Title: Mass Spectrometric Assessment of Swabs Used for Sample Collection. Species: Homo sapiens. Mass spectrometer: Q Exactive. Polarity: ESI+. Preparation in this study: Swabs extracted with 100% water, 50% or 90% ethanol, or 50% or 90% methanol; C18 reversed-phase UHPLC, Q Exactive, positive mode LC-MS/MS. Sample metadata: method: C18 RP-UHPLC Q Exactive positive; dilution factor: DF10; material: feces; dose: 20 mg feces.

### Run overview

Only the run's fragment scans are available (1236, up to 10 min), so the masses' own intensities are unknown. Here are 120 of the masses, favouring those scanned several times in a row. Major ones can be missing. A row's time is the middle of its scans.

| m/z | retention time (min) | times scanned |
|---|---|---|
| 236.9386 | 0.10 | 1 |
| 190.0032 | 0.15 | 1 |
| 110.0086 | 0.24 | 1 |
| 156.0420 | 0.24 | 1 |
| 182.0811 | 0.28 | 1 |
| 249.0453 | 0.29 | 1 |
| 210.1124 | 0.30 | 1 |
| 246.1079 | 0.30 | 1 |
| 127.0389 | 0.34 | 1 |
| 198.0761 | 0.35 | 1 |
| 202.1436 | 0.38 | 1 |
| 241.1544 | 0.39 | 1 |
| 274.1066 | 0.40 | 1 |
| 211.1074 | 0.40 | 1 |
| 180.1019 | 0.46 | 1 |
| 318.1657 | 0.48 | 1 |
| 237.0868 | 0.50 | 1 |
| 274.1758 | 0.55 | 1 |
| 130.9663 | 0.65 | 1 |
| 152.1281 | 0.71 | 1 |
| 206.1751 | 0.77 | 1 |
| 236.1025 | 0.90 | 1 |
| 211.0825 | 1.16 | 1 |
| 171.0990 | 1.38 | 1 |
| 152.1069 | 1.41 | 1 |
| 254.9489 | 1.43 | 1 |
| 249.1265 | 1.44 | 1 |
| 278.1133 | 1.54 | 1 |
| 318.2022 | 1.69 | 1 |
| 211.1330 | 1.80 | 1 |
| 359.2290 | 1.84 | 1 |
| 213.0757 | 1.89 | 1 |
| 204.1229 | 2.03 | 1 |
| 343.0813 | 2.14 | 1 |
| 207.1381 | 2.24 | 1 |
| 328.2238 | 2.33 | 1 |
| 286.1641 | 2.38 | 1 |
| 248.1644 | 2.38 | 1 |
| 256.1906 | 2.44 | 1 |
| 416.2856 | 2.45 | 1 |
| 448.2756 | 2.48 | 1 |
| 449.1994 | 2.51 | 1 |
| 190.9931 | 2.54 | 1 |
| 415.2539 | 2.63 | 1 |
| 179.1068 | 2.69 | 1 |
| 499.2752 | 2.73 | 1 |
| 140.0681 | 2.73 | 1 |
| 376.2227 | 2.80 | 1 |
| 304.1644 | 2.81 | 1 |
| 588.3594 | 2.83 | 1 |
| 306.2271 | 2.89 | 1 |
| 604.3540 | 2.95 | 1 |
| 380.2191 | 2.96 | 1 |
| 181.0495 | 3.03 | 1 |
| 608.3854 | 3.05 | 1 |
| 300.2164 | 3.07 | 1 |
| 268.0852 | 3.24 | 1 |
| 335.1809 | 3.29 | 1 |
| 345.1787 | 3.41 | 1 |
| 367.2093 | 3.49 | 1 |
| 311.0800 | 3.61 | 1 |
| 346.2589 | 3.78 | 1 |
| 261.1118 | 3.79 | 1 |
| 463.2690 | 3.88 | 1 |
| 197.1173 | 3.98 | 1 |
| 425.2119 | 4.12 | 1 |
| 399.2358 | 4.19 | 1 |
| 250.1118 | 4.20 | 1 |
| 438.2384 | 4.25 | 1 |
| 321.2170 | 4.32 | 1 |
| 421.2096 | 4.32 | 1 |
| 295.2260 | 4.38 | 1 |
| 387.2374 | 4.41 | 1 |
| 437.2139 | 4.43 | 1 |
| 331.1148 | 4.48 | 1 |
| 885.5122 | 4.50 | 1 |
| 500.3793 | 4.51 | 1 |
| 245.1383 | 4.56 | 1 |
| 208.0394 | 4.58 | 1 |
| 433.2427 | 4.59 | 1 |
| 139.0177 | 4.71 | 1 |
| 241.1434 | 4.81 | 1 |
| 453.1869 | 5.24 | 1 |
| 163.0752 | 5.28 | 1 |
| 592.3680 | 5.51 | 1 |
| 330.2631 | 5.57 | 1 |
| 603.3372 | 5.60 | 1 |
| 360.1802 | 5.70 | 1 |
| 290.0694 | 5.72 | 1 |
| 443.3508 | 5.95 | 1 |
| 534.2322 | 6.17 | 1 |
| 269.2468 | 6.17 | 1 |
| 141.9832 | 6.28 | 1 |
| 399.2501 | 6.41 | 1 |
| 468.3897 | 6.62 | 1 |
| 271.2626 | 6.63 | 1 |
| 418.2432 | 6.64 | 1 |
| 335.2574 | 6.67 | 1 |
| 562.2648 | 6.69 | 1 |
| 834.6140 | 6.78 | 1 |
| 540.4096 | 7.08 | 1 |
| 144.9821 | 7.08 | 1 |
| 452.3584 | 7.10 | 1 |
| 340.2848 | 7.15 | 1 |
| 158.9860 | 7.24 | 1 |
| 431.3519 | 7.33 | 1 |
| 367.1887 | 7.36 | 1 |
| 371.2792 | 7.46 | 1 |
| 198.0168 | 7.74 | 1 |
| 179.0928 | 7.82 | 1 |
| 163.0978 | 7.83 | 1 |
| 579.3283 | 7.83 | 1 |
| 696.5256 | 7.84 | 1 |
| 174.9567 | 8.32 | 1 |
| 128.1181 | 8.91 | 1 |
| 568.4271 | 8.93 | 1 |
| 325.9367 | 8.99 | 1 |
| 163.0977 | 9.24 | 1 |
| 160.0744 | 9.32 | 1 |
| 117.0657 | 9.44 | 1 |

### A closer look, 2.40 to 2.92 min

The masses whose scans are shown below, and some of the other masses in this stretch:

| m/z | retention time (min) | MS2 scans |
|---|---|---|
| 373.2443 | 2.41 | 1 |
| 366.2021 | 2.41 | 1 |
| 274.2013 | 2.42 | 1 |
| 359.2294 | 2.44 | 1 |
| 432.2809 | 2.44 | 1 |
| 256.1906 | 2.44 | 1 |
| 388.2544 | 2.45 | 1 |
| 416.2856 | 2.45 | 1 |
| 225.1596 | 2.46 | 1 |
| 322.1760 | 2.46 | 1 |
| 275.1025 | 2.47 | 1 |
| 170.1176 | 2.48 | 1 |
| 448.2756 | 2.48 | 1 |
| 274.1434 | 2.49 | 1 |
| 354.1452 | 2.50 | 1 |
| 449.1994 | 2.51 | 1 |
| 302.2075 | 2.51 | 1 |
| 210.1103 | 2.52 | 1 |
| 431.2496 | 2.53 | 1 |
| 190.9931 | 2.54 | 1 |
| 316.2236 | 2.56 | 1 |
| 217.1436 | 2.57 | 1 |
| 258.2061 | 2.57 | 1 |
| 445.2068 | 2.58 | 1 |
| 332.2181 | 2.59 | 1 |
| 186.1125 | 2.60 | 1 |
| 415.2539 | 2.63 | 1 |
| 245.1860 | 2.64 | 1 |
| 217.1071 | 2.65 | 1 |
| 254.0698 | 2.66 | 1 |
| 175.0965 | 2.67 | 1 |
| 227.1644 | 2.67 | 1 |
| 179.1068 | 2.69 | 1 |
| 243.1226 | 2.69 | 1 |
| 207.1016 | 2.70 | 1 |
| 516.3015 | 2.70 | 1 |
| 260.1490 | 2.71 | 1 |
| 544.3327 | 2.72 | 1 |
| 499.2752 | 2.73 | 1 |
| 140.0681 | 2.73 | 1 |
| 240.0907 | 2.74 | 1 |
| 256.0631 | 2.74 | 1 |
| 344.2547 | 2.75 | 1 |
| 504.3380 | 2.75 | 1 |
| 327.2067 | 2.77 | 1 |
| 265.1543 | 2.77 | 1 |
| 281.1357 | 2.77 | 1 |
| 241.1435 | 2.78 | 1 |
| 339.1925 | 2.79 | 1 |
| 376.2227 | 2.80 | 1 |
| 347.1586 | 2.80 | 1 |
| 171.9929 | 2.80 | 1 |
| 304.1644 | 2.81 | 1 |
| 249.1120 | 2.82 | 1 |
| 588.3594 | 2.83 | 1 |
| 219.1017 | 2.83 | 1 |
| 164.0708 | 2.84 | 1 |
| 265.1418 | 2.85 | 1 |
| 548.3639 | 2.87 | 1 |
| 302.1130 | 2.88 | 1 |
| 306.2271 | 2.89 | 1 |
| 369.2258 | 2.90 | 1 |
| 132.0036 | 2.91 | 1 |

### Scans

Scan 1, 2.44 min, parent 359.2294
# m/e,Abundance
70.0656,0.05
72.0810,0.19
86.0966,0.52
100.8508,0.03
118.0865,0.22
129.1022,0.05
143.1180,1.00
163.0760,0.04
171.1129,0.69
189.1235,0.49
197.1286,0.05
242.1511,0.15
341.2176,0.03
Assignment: Ion C16H31N4O5+, likely [M+H]+ of C16H30N4O5; structure open. (p = 0.99).
Annotated peaks:
- 197.1286 C10H17N2O2+
- 189.1235 C8H17N2O3+
- 171.1129 C8H15N2O2+
- 143.1180 C7H15N2O+
- 129.1022 C6H13N2O+
- 118.0865 C5H12NO2+
- 86.0966 C5H12N+
- 72.0810 C4H10N+
- 70.0656 C4H8N+

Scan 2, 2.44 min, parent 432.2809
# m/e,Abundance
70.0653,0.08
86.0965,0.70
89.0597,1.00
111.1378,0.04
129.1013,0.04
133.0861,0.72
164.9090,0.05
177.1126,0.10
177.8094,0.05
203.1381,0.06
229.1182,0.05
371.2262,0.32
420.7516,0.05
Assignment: Ion formula C18H42NO10+; adduct and structure open. (p = 1.00). Likely class: Organooxygen compounds.
Annotated peaks:
- 371.2262 C16H35O9+ (loss of C2H7NO)
- 177.1126 C8H17O4+
- 133.0861 C6H13O3+
- 89.0597 C4H9O2+

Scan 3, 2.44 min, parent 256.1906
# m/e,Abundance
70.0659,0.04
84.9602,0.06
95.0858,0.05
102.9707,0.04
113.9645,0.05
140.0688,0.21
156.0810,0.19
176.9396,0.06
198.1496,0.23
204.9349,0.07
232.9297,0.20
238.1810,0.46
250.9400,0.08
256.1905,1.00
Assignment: Ion formula probably C14H26NO3+.

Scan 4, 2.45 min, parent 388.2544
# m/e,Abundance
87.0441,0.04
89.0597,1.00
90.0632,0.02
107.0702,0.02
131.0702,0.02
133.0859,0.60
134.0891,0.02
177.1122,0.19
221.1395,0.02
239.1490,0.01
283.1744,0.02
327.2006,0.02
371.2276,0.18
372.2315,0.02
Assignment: C16H34O9, seen as [M+NH4]+; assigned to Octaethylene glycol, OCCOCCOCCOCCOCCOCCOCCOCCO. (p = 0.90).
Possible structures for C16H34O9 [M+NH4]+ (probability):
- Octaethylene glycol, OCCOCCOCCOCCOCCOCCOCCOCCO, p=90%
- not listed, p=10%
Annotated peaks:
- 371.2276 C16H35O9+ (loss of NH3)
- 177.1122 C8H17O4+ from *CCOCCOCCOCCO
- 133.0859 C6H13O3+ from *CCOCCOCCO
- 89.0597 C4H9O2+ from *CCOCCO

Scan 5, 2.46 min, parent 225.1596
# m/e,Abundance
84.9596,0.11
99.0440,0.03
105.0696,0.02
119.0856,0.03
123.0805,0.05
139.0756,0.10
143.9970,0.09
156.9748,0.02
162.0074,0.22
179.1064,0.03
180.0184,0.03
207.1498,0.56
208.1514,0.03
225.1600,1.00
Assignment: Ion formula probably C12H21N2O2+. (p = 0.78).
Annotated peaks:
- 225.1600 C12H21N2O2+ precursor
- 207.1498 C12H19N2O+ (loss of H2O)
- 179.1064 C11H15O2+ (loss of CH6N2)
- 139.0756 C8H11O2+ (loss of C4H10N2)
- 123.0805 C8H11O+
- 119.0856 C9H11+
- 105.0696 C8H9+
- 99.0440 C5H7O2+

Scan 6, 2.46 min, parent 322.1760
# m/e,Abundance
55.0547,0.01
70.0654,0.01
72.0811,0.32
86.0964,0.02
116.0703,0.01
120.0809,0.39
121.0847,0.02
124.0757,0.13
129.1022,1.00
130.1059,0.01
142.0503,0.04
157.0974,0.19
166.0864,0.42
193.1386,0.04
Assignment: [M+H]+ of C16H23N3O4; a weak lead is Val-Gly-Phe, CC(C)C(N)C(=O)NCC(=O)NC(Cc1ccccc1)C(=O)O or something close to it. (p = 0.68). Likely class: Polypeptides.
Annotated peaks:
- 166.0864 C9H12NO2+
- 157.0974 C7H13N2O2+
- 142.0503 C6H8NO3+
- 129.1022 C6H13N2O+
- 124.0757 C7H10NO+
- 120.0809 C8H10N+
- 72.0811 C4H10N+

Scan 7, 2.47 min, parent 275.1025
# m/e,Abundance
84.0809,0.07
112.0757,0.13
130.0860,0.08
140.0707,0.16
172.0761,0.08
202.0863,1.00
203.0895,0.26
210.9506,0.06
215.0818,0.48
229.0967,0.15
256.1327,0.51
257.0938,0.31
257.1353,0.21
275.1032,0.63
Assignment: Ion C14H15N2O4+, likely [M+H]+ of C14H14N2O4; structure open. A better scan would help confirm this. (p = 0.90).
Possible structures for C14H14N2O4 [M+H]+ (probability):
- CC1(C(=O)O)NC(C(=O)O)Cc2c1[nH]c1ccccc21, p=28%
- O=C(O)CC1NC(C(=O)O)Cc2c1[nH]c1ccccc21 (in silico), p=8%
- not listed, p=64%
Annotated peaks:
- 275.1032 C14H15N2O4+ precursor
- 229.0967 C13H13N2O2+ (loss of CH2O2)
- 215.0818 C12H11N2O2+ (loss of C2H4O2)
- 202.0863 C12H12NO2+ (loss of C2H3NO2)
- 172.0761 C11H10NO+
- 140.0707 C7H10NO2+
- 112.0757 C6H10NO+
- 84.0809 C5H10N+

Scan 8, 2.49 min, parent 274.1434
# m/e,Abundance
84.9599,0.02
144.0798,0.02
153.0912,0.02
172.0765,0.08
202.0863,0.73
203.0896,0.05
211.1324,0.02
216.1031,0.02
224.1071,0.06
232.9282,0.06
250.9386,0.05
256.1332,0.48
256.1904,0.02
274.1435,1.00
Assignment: Ion C16H20NO3+, likely [M+H]+ of C16H19NO3; structure open. (p = 0.81).
Possible structures (probability):
- Edulinine, COc1c(CC(O)C(C)(C)O)c(=O)n(C)c2ccccc12 as [M+H-H2O]+, p=8%
- Orijanone, COc1c(CC(=O)C(C)C)c(=O)n(C)c2ccccc12 as [M+H]+, p=7%
- COc1c2c(nc3c(C)cccc13)OC(C(C)(C)O)C2 as [M+H]+ (in silico), p=4%
- COc1c(CC2OC2(C)C)c(=O)n(C)c2ccccc12 as [M+H]+, p=4%
- not listed, p=77%
Annotated peaks:
- 274.1435 C16H20NO3+ precursor
- 256.1332 C16H18NO2+ (loss of H2O)
- 224.1071 C15H14NO+
- 202.0863 C12H12NO2+ (loss of C4H8O)
- 172.0765 C11H10NO+

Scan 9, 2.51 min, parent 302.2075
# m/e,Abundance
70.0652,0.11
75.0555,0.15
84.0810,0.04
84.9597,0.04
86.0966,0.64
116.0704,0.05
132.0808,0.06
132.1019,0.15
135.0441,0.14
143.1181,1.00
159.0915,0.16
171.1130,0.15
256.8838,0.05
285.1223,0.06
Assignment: Ion C14H28N3O4+, likely [M+H]+ of C14H27N3O4; structure open. (p = 0.96).
Possible structures for C14H27N3O4 [M+H]+ (probability):
- Gly-Ile-Ile, CCC(C)C(NC(=O)C(NC(=O)CN)C(C)CC)C(=O)O, p=17%
- Gly-Leu-Ile, CCC(C)C(NC(=O)C(CC(C)C)NC(=O)CN)C(=O)O, p=5%
- Gly-Ile-Leu, CCC(C)C(NC(=O)CN)C(=O)NC(CC(C)C)C(=O)O, p=4%
- not listed, p=74%
Annotated peaks:
- 171.1130 C8H15N2O2+
- 159.0915 C10H11N2+
- 143.1181 C7H15N2O+
- 135.0441 C8H7O2+
- 132.1019 C6H14NO2+
- 132.0808 C9H10N+
- 116.0704 C5H10NO2+
- 86.0966 C5H12N+
- 84.0810 C5H10N+
- 75.0555 C2H7N2O+
- 70.0652 C4H8N+

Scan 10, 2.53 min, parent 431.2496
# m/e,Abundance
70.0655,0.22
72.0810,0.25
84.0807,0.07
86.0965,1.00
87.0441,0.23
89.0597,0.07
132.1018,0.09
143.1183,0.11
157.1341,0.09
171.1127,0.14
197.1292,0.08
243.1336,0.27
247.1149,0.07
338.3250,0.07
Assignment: Ion C19H35N4O7+, likely [M+H]+ of C19H34N4O7; structure open. (p = 0.94).
Annotated peaks:
- 243.1336 C11H19N2O4+
- 197.1292 C10H17N2O2+
- 171.1127 C8H15N2O2+
- 157.1341 C8H17N2O+
- 143.1183 C7H15N2O+
- 132.1018 C6H14NO2+
- 89.0597 C4H9O2+
- 87.0441 C4H7O2+
- 86.0965 C5H12N+
- 84.0807 C5H10N+
- 72.0810 C4H10N+
- 70.0655 C4H8N+

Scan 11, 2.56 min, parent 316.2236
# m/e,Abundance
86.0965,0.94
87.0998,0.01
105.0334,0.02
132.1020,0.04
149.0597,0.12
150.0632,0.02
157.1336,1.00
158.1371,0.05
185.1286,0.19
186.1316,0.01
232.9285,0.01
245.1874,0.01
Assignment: Ion C15H30N3O4+, likely [M+H]+ of C15H29N3O4; structure open. (p = 0.99).
Possible structures for C15H29N3O4 [M+H]+ (probability):
- Ala-Ile-Ile, CCC(C)C(NC(=O)C(NC(=O)C(C)N)C(C)CC)C(=O)O, p=8%
- Ala-Ile-Leu, CCC(C)C(NC(=O)C(C)N)C(=O)NC(CC(C)C)C(=O)O, p=6%
- Ala-Leu-Ile, CCC(C)C(NC(=O)C(CC(C)C)NC(=O)C(C)N)C(=O)O, p=5%
- Ala-Leu-Leu, CC(C)CC(NC(=O)C(CC(C)C)NC(=O)C(C)N)C(=O)O, p=3%
- not listed, p=78%
Annotated peaks:
- 185.1286 C9H17N2O2+
- 157.1336 C8H17N2O+
- 149.0597 C9H9O2+
- 132.1020 C6H14NO2+
- 86.0965 C5H12N+

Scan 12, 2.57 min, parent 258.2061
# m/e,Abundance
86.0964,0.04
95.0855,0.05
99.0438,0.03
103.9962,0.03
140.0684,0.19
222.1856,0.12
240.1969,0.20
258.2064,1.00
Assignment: Ion formula probably C14H28NO3+. (p = 0.84).
Possible structures for C14H27NO3 [M+H]+ (probability):
- CC1NC(CCCCCCCC(=O)O)CCC1O, p=11%
- not listed, p=89%
Annotated peaks:
- 258.2064 C14H28NO3+ precursor
- 240.1969 C14H26NO2+ (loss of H2O)
- 222.1856 C14H24NO+ (loss of 2 H2O)
- 99.0438 C5H7O2+
- 95.0855 C7H11+
- 86.0964 C5H12N+

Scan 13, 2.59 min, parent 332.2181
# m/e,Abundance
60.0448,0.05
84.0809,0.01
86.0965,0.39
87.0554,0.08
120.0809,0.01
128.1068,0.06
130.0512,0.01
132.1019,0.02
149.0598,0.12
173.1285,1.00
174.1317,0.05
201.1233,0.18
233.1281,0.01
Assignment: Ion C15H30N3O5+, likely [M+H]+ of C15H29N3O5; structure open. (p = 0.99). Likely class: Carboxylic acids and derivatives.
Possible structures for C15H29N3O5 [M+H]+ (probability):
- Ser-Ile-Ile, CCC(C)C(NC(=O)C(NC(=O)C(N)CO)C(C)CC)C(=O)O, p=16%
- Ser-Ile-Leu, CCC(C)C(NC(=O)C(N)CO)C(=O)NC(CC(C)C)C(=O)O, p=10%
- Ser-Leu-Leu, CC(C)CC(NC(=O)C(CC(C)C)NC(=O)C(N)CO)C(=O)O, p=4%
- Ser-Leu-Ile, CCC(C)C(NC(=O)C(CC(C)C)NC(=O)C(N)CO)C(=O)O, p=4%
- not listed, p=66%
Annotated peaks:
- 201.1233 C9H17N2O3+
- 173.1285 C8H17N2O2+
- 149.0598 C9H9O2+
- 128.1068 C7H14NO+
- 87.0554 C3H7N2O+
- 86.0965 C5H12N+
- 60.0448 C2H6NO+

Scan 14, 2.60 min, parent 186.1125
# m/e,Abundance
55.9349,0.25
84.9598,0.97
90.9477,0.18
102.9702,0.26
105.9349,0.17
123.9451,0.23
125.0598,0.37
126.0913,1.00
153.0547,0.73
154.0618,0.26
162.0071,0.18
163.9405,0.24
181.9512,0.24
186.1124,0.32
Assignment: Ion C9H16NO3+, likely [M+H]+ of C9H15NO3; structure open. Some main peaks are unassigned, so the spectrum may be mixed.

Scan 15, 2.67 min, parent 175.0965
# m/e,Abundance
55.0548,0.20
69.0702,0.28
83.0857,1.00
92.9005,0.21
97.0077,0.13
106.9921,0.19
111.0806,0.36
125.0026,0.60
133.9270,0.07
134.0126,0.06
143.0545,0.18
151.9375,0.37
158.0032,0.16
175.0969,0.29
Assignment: Ion C8H15O4+, likely [M+H]+ of C8H14O4; structure open.

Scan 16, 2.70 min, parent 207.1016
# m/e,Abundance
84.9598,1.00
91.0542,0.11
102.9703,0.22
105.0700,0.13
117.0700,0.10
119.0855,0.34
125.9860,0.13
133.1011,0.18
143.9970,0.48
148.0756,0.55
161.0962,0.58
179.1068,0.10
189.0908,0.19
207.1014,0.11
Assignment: Ion formula probably C12H15O3+. Some main peaks are unassigned, so the spectrum may be mixed.

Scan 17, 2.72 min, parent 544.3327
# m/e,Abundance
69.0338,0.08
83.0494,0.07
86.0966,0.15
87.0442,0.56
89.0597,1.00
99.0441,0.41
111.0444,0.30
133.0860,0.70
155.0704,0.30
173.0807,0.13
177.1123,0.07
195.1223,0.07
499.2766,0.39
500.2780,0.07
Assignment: Ion formula probably C24H50NO12+. (p = 0.75).
Annotated peaks:
- 499.2766 C22H43O12+ (loss of C2H7N)
- 195.1223 C8H19O5+
- 177.1123 C8H17O4+
- 173.0807 C8H13O4+
- 155.0704 C8H11O3+
- 133.0860 C6H13O3+
- 111.0444 C6H7O2+
- 99.0441 C5H7O2+
- 89.0597 C4H9O2+
- 87.0442 C4H7O2+
- 83.0494 C5H7O+
- 69.0338 C4H5O+

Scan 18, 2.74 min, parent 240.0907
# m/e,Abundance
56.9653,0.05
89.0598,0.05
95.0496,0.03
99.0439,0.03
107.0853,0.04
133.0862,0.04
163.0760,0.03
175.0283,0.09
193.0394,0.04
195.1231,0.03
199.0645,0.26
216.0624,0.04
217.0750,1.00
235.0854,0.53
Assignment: Reads as metal adduct ion. (p = 0.56)

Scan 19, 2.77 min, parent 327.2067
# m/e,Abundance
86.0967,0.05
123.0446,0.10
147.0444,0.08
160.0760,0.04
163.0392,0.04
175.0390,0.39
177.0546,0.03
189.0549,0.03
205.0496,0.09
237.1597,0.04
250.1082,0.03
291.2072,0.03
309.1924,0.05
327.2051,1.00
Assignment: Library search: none. No confident formula. Small ions: 123.0446 C7H7O2+, 86.0967 C5H12N+.

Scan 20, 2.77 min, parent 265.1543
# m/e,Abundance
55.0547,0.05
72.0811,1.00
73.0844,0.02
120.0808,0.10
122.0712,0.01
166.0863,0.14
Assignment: [M+H]+ of C14H20N2O3; a weak lead is Valylphenylalanine, CC(C)C(N)C(=O)NC(Cc1ccccc1)C(=O)O or something close to it. (p = 0.62). Likely class: Carboxylic acids and derivatives.
Annotated peaks:
- 166.0863 C9H12NO2+ (loss of C5H9NO)
- 120.0808 C8H10N+
- 72.0811 C4H10N+
- 55.0547 C4H7+

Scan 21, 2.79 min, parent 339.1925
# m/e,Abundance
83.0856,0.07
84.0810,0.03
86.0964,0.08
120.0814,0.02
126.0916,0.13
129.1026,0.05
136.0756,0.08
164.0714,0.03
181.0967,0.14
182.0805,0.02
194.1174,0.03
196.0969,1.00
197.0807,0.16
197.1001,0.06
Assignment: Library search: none. Ranked ion formulas (unconfirmed): C17H27N2O5+ 0.10. Small ions: 129.1026 C6H13N2O+, 126.0916 C7H12NO+, 86.0964 C5H12N+, 83.0856 C6H11+.

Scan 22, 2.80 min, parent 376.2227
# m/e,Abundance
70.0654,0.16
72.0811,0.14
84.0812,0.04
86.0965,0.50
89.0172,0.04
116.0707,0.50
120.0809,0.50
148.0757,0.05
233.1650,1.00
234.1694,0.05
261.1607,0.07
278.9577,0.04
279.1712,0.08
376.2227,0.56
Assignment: [M+H]+ of C20H29N3O4; a weak lead is Leu-Phe-Pro, CC(C)CC(N)C(=O)NC(Cc1ccccc1)C(=O)N1CCCC1C(=O)O or something close to it. (p = 0.52).
Possible structures for C20H29N3O4 [M+H]+ (probability):
- Leu-Phe-Pro, CC(C)CC(N)C(=O)NC(Cc1ccccc1)C(=O)N1CCCC1C(=O)O, p=25%
- Ile-Phe-Pro, CCC(C)C(N)C(=O)NC(Cc1ccccc1)C(=O)N1CCCC1C(=O)O, p=9%
- Phe-Leu-Pro, CC(C)CC(NC(=O)C(N)Cc1ccccc1)C(=O)N1CCCC1C(=O)O, p=4%
- Phe-Ile-Pro, CCC(C)C(NC(=O)C(N)Cc1ccccc1)C(=O)N1CCCC1C(=O)O, p=4%
- not listed, p=58%
Annotated peaks:
- 376.2227 C20H30N3O4+ precursor
- 279.1712 C15H23N2O3+ (loss of C5H7NO)
- 261.1607 C15H21N2O2+
- 233.1650 C14H21N2O+
- 148.0757 C9H10NO+
- 120.0809 C8H10N+
- 116.0707 C5H10NO2+
- 86.0965 C5H12N+
- 72.0811 C4H10N+
- 70.0654 C4H8N+

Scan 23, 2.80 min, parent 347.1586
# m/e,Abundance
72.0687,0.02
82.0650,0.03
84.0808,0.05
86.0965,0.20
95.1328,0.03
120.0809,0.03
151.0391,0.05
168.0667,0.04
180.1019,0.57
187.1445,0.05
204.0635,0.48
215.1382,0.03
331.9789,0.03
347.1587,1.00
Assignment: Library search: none. No confident formula. Small ions: 120.0809 C8H10N+, 86.0965 C5H12N+, 84.0808 C5H10N+, 82.0650 C5H8N+.

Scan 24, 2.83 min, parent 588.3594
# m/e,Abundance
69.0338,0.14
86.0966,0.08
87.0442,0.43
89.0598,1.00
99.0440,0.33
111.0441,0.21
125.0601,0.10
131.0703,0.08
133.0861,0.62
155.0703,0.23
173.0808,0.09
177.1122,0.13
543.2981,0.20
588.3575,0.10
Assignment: Ion C26H54NO13+, likely [M+NH4]+ of C26H50O13; structure open. (p = 0.86).
Annotated peaks:
- 588.3575 C26H54NO13+ precursor
- 543.2981 C24H47O13+ (loss of C2H7N)
- 177.1122 C8H17O4+
- 173.0808 C8H13O4+
- 155.0703 C8H11O3+
- 133.0861 C6H13O3+
- 131.0703 C6H11O3+
- 125.0601 C7H9O2+
- 111.0441 C6H7O2+
- 99.0440 C5H7O2+
- 89.0598 C4H9O2+
- 87.0442 C4H7O2+
- 69.0338 C4H5O+

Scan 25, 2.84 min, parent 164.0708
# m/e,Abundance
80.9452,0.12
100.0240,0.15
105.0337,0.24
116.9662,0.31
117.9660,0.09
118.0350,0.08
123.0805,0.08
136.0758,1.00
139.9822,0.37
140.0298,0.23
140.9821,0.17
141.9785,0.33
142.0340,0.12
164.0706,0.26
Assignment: Ion formula C9H10NO2+; adduct and structure open. This ion alone may not settle the call. Some main peaks are unassigned, so the spectrum may be mixed.

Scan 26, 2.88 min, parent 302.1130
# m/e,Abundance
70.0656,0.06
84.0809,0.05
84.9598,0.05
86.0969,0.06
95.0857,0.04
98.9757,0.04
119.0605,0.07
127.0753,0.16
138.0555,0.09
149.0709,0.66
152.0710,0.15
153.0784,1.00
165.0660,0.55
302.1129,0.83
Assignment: Tentatively Cc1ncc(CO)c(C=NNc2ccc(C(=O)O)cc2)c1O (C15H15N3O4, [M+H]+). (p = 0.51).
Possible structures for C15H15N3O4 [M+H]+ (probability):
- Cc1ncc(CO)c(C=NNc2ccc(C(=O)O)cc2)c1O, p=51%
- Cc1ncc(CO)c(C=NN=Cc2ccc(O)c(O)c2)c1O, p=8%
- not listed, p=41%
Annotated peaks:
- 302.1129 C15H16N3O4+ precursor
- 165.0660 C8H9N2O2+
- 153.0784 C8H11NO2+•
- 152.0710 C8H10NO2+
- 149.0709 C8H9N2O+
- 138.0555 C7H8NO2+
- 127.0753 C7H11O2+
- 119.0605 C7H7N2+
- 95.0857 C7H11+
- 84.0809 C5H10N+
- 70.0656 C4H8N+

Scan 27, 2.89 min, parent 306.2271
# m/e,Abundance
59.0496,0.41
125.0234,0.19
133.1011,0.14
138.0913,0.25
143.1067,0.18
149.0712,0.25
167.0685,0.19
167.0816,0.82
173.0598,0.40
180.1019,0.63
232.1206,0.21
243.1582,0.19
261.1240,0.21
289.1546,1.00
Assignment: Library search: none. No confident formula. Small ions: 59.0496 C3H7O+.

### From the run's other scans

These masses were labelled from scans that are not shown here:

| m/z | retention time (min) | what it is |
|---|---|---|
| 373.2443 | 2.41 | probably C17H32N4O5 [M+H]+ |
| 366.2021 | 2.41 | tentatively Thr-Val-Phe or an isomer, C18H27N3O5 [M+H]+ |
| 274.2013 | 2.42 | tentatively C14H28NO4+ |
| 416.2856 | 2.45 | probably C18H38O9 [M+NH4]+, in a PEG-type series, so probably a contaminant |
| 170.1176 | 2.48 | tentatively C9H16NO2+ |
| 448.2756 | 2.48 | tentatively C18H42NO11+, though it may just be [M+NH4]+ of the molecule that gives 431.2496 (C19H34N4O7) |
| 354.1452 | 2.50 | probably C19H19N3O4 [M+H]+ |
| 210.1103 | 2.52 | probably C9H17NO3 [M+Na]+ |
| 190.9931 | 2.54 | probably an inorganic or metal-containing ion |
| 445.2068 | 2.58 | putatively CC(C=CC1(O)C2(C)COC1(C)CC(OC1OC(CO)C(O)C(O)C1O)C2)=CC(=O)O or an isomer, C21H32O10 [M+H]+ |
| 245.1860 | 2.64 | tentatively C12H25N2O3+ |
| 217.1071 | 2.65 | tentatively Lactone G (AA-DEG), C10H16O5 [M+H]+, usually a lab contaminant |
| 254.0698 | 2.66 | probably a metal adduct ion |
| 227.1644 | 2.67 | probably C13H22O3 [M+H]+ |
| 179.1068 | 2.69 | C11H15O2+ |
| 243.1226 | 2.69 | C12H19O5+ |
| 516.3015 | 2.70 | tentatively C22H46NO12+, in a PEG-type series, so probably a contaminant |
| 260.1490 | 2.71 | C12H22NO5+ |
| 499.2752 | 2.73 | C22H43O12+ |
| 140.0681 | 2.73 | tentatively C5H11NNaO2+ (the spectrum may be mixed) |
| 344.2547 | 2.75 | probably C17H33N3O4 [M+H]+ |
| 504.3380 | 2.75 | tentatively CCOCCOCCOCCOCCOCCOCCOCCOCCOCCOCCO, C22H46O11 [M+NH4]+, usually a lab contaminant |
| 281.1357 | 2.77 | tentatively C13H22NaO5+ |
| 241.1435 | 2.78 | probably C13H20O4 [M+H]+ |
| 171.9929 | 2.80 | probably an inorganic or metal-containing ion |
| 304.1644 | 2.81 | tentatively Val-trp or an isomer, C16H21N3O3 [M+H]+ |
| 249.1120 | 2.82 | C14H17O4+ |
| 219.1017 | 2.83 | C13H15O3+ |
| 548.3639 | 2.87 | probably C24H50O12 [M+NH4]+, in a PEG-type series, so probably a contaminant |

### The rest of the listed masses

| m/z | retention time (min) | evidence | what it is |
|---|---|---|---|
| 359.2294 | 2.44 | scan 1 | probably C16H30N4O5 [M+H]+ |
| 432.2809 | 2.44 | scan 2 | C18H42NO10+ |
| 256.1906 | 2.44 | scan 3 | tentatively C14H26NO3+ |
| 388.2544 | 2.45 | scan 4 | Octaethylene glycol, C16H34O9 [M+NH4]+, usually a lab contaminant |
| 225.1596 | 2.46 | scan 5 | tentatively C12H21N2O2+ |
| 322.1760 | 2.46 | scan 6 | tentatively Val-Gly-Phe or an isomer, C16H23N3O4 [M+H]+ |
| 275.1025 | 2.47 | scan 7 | probably C14H14N2O4 [M+H]+ |
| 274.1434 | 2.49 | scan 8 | probably C16H19NO3 [M+H]+ |
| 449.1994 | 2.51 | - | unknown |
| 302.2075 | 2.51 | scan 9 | probably C14H27N3O4 [M+H]+ |
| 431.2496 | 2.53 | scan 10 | probably C19H34N4O7 [M+H]+ |
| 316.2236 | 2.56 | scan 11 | probably C15H29N3O4 [M+H]+ |
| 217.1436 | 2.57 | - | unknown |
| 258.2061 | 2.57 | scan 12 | tentatively C14H28NO3+ |
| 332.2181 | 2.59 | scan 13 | probably C15H29N3O5 [M+H]+ |
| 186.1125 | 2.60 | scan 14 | probably C9H15NO3 [M+H]+ (the spectrum may be mixed) |
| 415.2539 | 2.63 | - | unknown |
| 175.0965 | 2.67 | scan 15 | probably C8H14O4 [M+H]+ |
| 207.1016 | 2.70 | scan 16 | tentatively C12H15O3+ (the spectrum may be mixed) |
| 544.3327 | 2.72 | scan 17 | tentatively C24H50NO12+ |
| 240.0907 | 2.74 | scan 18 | probably a metal adduct ion |
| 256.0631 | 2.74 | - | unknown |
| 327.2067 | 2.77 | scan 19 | unknown |
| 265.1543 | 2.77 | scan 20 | tentatively Valylphenylalanine or an isomer, C14H20N2O3 [M+H]+ |
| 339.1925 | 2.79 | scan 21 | unknown |
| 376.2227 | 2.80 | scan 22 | tentatively Leu-Phe-Pro or an isomer, C20H29N3O4 [M+H]+ |
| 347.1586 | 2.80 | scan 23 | unknown |
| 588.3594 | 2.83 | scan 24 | probably C26H50O13 [M+NH4]+ |
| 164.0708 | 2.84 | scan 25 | probably C9H10NO2+ (the spectrum may be mixed) |
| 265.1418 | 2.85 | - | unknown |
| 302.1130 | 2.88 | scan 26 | tentatively Cc1ncc(CO)c(C=NNc2ccc(C(=O)O)cc2)c1O, C15H15N3O4 [M+H]+ |
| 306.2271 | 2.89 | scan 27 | unknown |
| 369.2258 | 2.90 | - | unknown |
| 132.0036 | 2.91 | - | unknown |